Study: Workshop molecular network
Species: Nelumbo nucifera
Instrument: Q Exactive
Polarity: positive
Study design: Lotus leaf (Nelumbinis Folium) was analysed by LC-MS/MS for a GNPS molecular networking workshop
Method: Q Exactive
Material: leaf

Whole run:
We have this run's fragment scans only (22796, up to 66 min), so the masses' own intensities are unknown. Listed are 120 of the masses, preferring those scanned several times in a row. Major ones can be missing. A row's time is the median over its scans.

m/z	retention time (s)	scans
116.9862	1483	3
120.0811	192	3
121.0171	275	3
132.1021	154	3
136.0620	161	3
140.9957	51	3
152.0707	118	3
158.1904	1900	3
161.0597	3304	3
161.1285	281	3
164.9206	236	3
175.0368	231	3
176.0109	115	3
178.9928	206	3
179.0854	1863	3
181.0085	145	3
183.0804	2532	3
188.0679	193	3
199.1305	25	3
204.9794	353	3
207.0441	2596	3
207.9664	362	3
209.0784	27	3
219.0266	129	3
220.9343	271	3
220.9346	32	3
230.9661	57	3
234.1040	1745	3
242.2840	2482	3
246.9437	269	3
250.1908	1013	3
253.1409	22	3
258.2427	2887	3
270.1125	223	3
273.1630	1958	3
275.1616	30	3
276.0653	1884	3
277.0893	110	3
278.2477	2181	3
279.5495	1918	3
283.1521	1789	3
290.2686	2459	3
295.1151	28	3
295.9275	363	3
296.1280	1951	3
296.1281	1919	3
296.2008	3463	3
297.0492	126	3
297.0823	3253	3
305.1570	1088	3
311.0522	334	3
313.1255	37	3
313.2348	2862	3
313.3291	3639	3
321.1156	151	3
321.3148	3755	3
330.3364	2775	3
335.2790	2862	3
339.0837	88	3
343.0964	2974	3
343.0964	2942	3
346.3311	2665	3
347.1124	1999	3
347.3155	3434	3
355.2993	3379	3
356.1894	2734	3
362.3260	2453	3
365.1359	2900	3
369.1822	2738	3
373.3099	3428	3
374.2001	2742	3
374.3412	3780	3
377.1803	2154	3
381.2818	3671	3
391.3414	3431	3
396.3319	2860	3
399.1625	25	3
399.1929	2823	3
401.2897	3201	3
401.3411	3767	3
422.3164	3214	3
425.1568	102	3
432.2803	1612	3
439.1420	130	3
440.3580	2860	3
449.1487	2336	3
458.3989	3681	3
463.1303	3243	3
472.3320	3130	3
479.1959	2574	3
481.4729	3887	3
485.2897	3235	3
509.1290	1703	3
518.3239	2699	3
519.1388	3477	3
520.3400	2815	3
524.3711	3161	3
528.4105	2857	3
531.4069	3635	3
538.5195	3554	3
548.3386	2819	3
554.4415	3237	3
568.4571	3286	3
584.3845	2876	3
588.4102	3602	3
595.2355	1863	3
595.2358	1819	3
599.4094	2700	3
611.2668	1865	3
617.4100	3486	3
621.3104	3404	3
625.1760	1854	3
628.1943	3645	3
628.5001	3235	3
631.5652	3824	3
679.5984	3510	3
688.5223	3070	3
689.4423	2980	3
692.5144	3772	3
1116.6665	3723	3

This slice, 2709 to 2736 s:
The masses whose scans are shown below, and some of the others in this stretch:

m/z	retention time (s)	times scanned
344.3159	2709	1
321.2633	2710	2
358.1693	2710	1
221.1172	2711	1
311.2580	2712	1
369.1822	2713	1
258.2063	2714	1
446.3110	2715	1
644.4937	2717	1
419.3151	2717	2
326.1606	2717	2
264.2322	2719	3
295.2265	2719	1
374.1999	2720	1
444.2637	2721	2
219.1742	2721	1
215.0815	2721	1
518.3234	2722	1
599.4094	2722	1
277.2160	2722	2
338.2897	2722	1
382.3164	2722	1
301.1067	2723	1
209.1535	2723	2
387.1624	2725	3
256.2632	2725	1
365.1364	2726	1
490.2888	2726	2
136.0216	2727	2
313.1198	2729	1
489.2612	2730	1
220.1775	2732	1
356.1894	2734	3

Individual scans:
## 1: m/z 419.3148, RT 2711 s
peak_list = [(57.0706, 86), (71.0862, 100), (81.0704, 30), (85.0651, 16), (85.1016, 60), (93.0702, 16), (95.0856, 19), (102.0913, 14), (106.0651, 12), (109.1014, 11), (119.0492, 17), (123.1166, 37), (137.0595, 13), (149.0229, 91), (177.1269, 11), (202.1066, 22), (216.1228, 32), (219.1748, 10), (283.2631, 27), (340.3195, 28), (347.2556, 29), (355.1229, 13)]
Likely formula C26H42O4 ([M+H]+, ion C26H43O4+). Estimated probability 0.76.
Ranked candidates for C26H42O4 [M+H]+:
Diisononyl phthalate, CC(C)CCCCCCOC(=O)c1ccccc1C(=O)OCCCCCCC(C)C (7%)
Maxacalcitol, C=C1C(=CC=C2CCCC3(C)C2CCC3C(C)OCCC(C)(C)O)CC(O)CC1O (5%)
none of these (88%)
Peak formulas, by exact mass:
283.2631 C18H35O2+
219.1748 C15H23O+
177.1269 C12H17O+
149.0229 C8H5O3+
137.0595 C8H9O2+
123.1166 C9H15+
119.0492 C8H7O+
109.1014 C8H13+
95.0856 C7H11+
93.0702 C7H9+
85.1016 C6H13+
85.0651 C5H9O+
81.0704 C6H9+
71.0862 C5H11+
57.0706 C4H9+

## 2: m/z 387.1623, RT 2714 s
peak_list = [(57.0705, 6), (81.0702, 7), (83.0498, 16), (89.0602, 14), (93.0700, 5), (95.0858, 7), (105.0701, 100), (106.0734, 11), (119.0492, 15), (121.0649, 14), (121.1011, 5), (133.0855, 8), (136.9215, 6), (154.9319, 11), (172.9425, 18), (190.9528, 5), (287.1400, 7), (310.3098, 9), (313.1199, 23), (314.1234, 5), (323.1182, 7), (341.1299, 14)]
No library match. Tentative formulas, best first: C22H27O4S+, score 0.10. By mass alone: 121.1011 C9H13+, 121.0649 C8H9O+, 105.0701 C8H9+, 95.0858 C7H11+, 93.0700 C7H9+, 89.0602 C4H9O2+, 81.0702 C6H9+.

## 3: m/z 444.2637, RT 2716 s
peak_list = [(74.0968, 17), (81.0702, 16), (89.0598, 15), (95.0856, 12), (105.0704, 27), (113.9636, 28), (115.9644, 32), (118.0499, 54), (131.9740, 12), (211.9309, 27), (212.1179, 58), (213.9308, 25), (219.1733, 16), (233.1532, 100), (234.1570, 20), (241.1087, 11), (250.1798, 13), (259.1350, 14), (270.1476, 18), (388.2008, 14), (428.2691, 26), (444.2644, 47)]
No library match. Formula: undetermined. Losses from the precursor: C4H8 to 388.2008. By mass alone: 118.0499 C4H8NO3+, 105.0704 C8H9+, 95.0856 C7H11+, 89.0598 C4H9O2+, 81.0702 C6H9+, 74.0968 C4H12N+.

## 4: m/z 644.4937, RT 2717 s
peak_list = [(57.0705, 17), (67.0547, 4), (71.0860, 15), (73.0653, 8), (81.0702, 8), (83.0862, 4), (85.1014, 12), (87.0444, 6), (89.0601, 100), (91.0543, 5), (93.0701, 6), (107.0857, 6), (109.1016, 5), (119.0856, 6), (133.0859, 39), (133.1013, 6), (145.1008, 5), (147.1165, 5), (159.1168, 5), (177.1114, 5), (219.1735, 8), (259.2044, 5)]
Likely formula C32H66O11 ([M+NH4]+, ion C32H70NO11+). Estimated probability 0.94. Likely class: Organooxygen compounds.
Ranked candidates for C32H66O11 [M+NH4]+:
CCCCCCCCCCCCOCCOCCOCCOCCOCCOCCOCCOCCOCCOCCO (53%)
none of these (47%)
Peak formulas, by exact mass:
177.1114 C8H17O4+
159.1168 C12H15+
147.1165 C11H15+
145.1008 C11H13+
133.1013 C10H13+
133.0859 C6H13O3+
119.0856 C9H11+
109.1016 C8H13+
107.0857 C8H11+
93.0701 C7H9+
91.0543 C7H7+
89.0601 C4H9O2+
87.0444 C4H7O2+
85.1014 C6H13+
83.0862 C6H11+
81.0702 C6H9+
73.0653 C4H9O+
71.0860 C5H11+
67.0547 C5H7+
57.0705 C4H9+

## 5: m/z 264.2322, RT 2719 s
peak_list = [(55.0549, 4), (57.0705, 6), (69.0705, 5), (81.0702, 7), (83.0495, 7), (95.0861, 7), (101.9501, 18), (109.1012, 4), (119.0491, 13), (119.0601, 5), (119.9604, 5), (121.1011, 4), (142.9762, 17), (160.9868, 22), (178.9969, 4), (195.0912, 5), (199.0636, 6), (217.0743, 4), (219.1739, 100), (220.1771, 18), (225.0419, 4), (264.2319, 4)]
Ion formula C17H30NO+; adduct and structure open. Estimated probability 0.92. Likely class: Benzene and substituted derivatives.
Peak formulas, by exact mass:
264.2319 C17H30NO+ (precursor)
219.1739 C15H23O+ loss of C2H7N
121.1011 C9H13+
119.0491 C8H7O+
109.1012 C8H13+
95.0861 C7H11+
83.0495 C5H7O+
81.0702 C6H9+
69.0705 C5H9+
57.0705 C4H9+

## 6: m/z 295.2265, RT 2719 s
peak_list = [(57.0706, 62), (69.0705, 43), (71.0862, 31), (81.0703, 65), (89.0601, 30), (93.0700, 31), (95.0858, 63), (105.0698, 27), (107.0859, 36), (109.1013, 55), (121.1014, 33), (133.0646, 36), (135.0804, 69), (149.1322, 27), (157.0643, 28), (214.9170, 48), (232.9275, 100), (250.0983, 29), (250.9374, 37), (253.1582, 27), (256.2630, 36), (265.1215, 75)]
Likely formula C18H30O3 ([M+H]+, ion C18H31O3+). Estimated probability 0.74.
Peak formulas, by exact mass:
149.1322 C11H17+
135.0804 C9H11O+
133.0646 C9H9O+
121.1014 C9H13+
109.1013 C8H13+
107.0859 C8H11+
105.0698 C8H9+
95.0858 C7H11+
93.0700 C7H9+
81.0703 C6H9+
71.0862 C5H11+
69.0705 C5H9+
57.0706 C4H9+

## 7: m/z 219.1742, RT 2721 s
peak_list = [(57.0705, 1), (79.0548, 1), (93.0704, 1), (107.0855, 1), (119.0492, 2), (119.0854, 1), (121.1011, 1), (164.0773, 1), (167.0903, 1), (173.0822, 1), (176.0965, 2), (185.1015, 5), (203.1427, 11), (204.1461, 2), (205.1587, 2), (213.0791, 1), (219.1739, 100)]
Ion formula C15H23O+; adduct and structure open. Estimated probability 1.00.
Ranked candidates for C15H24O2 [M+H-H2O]+:
3,5-Di-tert-butyl-4-hydroxybenzyl alcohol, CC(C)(C)c1cc(CO)cc(C(C)(C)C)c1O (29%)
2,6-di-tert-butyl-4-methoxyphenol, COc1cc(C(C)(C)C)c(O)c(C(C)(C)C)c1 (5%)
none of these (66%)
Peak formulas, by exact mass:
219.1739 C15H23O+ (precursor)
205.1587 C14H21O+ loss of CH2
203.1427 C14H19O+ loss of CH4
121.1011 C9H13+ loss of C6H10O
119.0854 C9H11+
119.0492 C8H7O+
107.0855 C8H11+
93.0704 C7H9+
79.0548 C6H7+
57.0705 C4H9+

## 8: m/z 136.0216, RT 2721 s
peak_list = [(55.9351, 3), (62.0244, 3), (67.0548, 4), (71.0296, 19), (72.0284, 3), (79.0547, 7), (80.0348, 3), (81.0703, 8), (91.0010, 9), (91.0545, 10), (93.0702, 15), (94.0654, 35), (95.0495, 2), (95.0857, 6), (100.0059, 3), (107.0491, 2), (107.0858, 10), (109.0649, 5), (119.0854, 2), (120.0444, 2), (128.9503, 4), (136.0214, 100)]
Best ion formula, uncertain: C7H6NS+. The call may need more than this one scan.

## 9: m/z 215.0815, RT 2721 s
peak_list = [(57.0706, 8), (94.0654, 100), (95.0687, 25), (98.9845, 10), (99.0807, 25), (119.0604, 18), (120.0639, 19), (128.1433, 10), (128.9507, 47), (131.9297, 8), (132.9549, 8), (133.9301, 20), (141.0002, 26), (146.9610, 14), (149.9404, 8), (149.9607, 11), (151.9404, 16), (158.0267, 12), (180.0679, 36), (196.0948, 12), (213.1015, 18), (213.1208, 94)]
Best ion formula, uncertain: C12H11N2O2+. Some main peaks are unassigned, so the spectrum may be mixed.

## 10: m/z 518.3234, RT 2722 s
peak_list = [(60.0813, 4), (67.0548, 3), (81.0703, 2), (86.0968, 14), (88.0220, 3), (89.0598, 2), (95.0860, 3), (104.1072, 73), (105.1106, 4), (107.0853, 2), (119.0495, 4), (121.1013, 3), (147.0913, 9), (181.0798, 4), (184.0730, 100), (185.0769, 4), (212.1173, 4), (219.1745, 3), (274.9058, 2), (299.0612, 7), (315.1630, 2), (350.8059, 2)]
lysophosphatidylcholine; LPC 18:3; C26H48NO7P; [M+H]+.
Peak formulas, by exact mass:
184.0730 C5H15NO4P+
119.0495 C8H7O+
104.1072 C5H14NO+
86.0968 C5H12N+
60.0813 C3H10N+

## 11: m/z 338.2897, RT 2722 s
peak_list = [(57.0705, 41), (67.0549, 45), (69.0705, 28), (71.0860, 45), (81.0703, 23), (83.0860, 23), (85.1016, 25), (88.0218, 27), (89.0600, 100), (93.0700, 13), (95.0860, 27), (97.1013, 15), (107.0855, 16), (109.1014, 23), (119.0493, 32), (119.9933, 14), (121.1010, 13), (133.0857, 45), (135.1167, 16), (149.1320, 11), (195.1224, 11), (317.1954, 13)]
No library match. Formula: undetermined. By mass alone: 135.1167 C10H15+, 133.0857 C6H13O3+, 121.1010 C9H13+, 109.1014 C8H13+, 107.0855 C8H11+, 97.1013 C7H13+, 95.0860 C7H11+, 93.0700 C7H9+, 89.0600 C4H9O2+, 85.1016 C6H13+, 83.0860 C6H11+, 81.0703 C6H9+, 71.0860 C5H11+.

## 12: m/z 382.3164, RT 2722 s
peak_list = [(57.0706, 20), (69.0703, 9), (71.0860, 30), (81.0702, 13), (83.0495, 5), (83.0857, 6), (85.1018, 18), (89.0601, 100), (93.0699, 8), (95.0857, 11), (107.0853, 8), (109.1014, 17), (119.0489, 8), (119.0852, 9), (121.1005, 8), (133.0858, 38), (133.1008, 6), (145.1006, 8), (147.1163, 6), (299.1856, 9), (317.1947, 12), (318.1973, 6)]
Best ion formula, uncertain: C19H44NO6+. Estimated probability 0.71.
Peak formulas, by exact mass:
147.1163 C11H15+
145.1006 C11H13+
133.1008 C10H13+
133.0858 C6H13O3+
121.1005 C9H13+
119.0852 C9H11+
119.0489 C8H7O+
109.1014 C8H13+
107.0853 C8H11+
95.0857 C7H11+
93.0699 C7H9+
89.0601 C4H9O2+
85.1018 C6H13+
83.0857 C6H11+
83.0495 C5H7O+
81.0702 C6H9+
71.0860 C5H11+
69.0703 C5H9+
57.0706 C4H9+

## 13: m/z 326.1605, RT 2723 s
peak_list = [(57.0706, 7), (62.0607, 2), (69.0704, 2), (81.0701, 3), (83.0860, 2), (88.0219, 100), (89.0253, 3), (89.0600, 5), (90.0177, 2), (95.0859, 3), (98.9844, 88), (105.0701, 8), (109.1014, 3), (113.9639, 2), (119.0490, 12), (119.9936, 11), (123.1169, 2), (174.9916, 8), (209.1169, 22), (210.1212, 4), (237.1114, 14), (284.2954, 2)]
Likely formula C17H27NOS2 ([M+H]+, ion C17H28NOS2+). Some main peaks are unassigned, so the spectrum may be mixed.

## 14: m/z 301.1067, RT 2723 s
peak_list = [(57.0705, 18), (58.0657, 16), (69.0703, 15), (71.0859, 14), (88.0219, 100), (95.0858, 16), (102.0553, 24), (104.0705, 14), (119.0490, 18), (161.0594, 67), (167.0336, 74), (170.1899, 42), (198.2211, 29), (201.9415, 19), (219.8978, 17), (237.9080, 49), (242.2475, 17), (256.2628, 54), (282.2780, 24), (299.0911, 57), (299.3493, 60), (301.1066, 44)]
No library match. Formula: undetermined. By mass alone: 104.0705 C4H10NO2+, 102.0553 C4H8NO2+, 95.0858 C7H11+, 71.0859 C5H11+, 69.0703 C5H9+, 58.0657 C3H8N+.

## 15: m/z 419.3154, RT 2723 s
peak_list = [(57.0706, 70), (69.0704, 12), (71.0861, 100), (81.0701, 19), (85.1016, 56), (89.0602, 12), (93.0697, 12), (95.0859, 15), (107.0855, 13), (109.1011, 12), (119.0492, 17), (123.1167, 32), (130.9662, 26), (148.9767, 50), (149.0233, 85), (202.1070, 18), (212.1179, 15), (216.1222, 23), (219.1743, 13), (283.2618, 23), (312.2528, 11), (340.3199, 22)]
Ion formula C26H43O4+; adduct and structure open. Estimated probability 1.00. Likely class: Benzene and substituted derivatives.
Ranked candidates for C26H42O4 [M+H]+:
Maxacalcitol, C=C1C(=CC=C2CCCC3(C)C2CCC3C(C)OCCC(C)(C)O)CC(O)CC1O (25%)
Diisononyl phthalate, CC(C)CCCCCCOC(=O)c1ccccc1C(=O)OCCCCCCC(C)C (8%)
none of these (67%)
Peak formulas, by exact mass:
219.1743 C15H23O+
149.0233 C8H5O3+
123.1167 C9H15+
119.0492 C8H7O+
109.1011 C8H13+
107.0855 C8H11+
95.0859 C7H11+
93.0697 C7H9+
85.1016 C6H13+
81.0701 C6H9+
71.0861 C5H11+
69.0704 C5H9+
57.0706 C4H9+

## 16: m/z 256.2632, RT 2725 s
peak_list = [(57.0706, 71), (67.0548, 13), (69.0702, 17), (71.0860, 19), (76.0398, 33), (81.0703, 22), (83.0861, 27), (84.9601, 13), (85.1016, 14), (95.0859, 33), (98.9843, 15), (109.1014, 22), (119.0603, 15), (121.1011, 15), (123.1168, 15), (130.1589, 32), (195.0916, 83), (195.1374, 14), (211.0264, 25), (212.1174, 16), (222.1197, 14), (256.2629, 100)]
Best ion formula, uncertain: C16H34NO+. Estimated probability 0.57.
Peak formulas, by exact mass:
256.2629 C16H34NO+ (precursor)
123.1168 C9H15+
121.1011 C9H13+
109.1014 C8H13+
95.0859 C7H11+
85.1016 C6H13+
83.0861 C6H11+
81.0703 C6H9+
71.0860 C5H11+
69.0702 C5H9+
67.0548 C5H7+
57.0706 C4H9+

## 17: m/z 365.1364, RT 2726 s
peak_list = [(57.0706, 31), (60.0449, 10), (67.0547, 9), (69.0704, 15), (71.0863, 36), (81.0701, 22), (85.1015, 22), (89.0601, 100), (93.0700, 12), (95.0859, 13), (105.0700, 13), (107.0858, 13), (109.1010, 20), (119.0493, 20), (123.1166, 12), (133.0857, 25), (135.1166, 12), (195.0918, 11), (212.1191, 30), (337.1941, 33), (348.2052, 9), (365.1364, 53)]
Best ion formula, uncertain: C20H22NaO5+. Estimated probability 0.53.
Peak formulas, by exact mass:
365.1364 C20H22NaO5+ (precursor)
212.1191 C15H16O+•
135.1166 C10H15+
123.1166 C9H15+
119.0493 C8H7O+
109.1010 C8H13+
107.0858 C8H11+
105.0700 C8H9+
95.0859 C7H11+
93.0700 C7H9+
85.1015 C6H13+
81.0701 C6H9+
71.0863 C5H11+
69.0704 C5H9+
67.0547 C5H7+
57.0706 C4H9+

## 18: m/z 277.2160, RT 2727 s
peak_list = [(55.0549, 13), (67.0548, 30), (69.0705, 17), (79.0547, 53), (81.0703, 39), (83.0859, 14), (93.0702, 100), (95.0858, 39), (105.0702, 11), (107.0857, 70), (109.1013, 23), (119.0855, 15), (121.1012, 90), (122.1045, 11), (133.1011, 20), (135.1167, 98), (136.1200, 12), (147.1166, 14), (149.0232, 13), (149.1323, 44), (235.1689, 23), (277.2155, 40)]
Ion formula C18H29O2+; adduct and structure open. Estimated probability 1.00.
Peak formulas, by exact mass:
277.2155 C18H29O2+ (precursor)
235.1689 C15H23O2+ loss of C3H6
149.1323 C11H17+
147.1166 C11H15+
135.1167 C10H15+
133.1011 C10H13+
121.1012 C9H13+
119.0855 C9H11+
109.1013 C8H13+
107.0857 C8H11+
105.0702 C8H9+
95.0858 C7H11+
93.0702 C7H9+
83.0859 C6H11+
81.0703 C6H9+
79.0547 C6H7+
69.0705 C5H9+
67.0548 C5H7+
55.0549 C4H7+

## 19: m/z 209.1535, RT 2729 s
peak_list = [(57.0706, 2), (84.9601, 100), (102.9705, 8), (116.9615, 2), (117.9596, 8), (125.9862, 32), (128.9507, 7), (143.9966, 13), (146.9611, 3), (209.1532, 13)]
Best ion formula, uncertain: C13H21O2+. The call may need more than this one scan. Some main peaks are unassigned, so the spectrum may be mixed.

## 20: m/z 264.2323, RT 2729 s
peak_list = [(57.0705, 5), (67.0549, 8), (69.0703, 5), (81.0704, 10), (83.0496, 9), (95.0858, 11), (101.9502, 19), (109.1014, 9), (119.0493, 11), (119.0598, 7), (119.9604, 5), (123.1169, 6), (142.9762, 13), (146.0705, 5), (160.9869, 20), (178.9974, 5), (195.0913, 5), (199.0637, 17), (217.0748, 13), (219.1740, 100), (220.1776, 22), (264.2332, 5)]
Ion formula C17H30NO+; adduct and structure open. Estimated probability 0.92. Likely class: Benzene and substituted derivatives.
Peak formulas, by exact mass:
264.2332 C17H30NO+ (precursor)
219.1740 C15H23O+ loss of C2H7N
123.1169 C9H15+
119.0493 C8H7O+
109.1014 C8H13+
95.0858 C7H11+
83.0496 C5H7O+
81.0704 C6H9+
69.0703 C5H9+
67.0549 C5H7+
57.0705 C4H9+

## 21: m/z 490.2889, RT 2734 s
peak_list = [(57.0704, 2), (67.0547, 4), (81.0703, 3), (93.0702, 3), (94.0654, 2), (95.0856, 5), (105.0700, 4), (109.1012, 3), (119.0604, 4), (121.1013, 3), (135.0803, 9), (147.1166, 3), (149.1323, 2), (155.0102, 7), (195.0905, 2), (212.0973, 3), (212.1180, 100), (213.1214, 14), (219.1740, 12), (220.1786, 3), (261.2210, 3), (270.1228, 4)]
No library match. Tentative formulas, best first: C24H41N3NaO6+, score 0.15. By mass alone: 135.0803 C9H11O+.

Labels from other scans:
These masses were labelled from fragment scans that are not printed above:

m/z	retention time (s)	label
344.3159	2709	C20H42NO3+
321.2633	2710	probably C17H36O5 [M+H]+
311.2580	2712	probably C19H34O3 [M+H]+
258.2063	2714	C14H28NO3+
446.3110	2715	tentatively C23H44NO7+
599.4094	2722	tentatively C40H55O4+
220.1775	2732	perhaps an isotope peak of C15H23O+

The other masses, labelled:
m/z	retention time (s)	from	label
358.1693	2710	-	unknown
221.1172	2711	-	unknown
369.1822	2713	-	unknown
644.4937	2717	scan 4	probably C32H66O11 [M+NH4]+
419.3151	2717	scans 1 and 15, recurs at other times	probably C26H42O4 [M+H]+ (perhaps background, or a peak's tail)
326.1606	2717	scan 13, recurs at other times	probably C17H27NOS2 [M+H]+ (the spectrum may be mixed) (perhaps background, or a peak's tail)
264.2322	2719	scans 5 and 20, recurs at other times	C17H30NO+ (perhaps background, or a peak's tail)
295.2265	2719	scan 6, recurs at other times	probably C18H30O3 [M+H]+ (perhaps background, or a peak's tail)
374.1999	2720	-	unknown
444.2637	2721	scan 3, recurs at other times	unknown (perhaps background, or a peak's tail)
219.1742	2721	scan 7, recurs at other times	C15H23O+ (perhaps background, or a peak's tail)
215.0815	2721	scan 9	tentatively C12H11N2O2+ (the spectrum may be mixed)
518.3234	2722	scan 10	LPC 18:3, C26H48NO7P [M+H]+
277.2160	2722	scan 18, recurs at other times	C18H29O2+ (perhaps background, or a peak's tail)
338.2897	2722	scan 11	unknown
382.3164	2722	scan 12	tentatively C19H44NO6+
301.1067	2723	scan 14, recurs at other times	unknown (perhaps background, or a peak's tail)
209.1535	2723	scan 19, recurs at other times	tentatively C13H21O2+ (the spectrum may be mixed) (perhaps background, or a peak's tail)
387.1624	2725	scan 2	unknown
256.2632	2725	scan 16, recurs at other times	tentatively C16H34NO+ (perhaps background, or a peak's tail)
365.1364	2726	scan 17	tentatively C20H22NaO5+
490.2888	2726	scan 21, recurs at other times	unknown (perhaps background, or a peak's tail)
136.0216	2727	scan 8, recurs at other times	tentatively C7H6NS+ (perhaps background, or a peak's tail)
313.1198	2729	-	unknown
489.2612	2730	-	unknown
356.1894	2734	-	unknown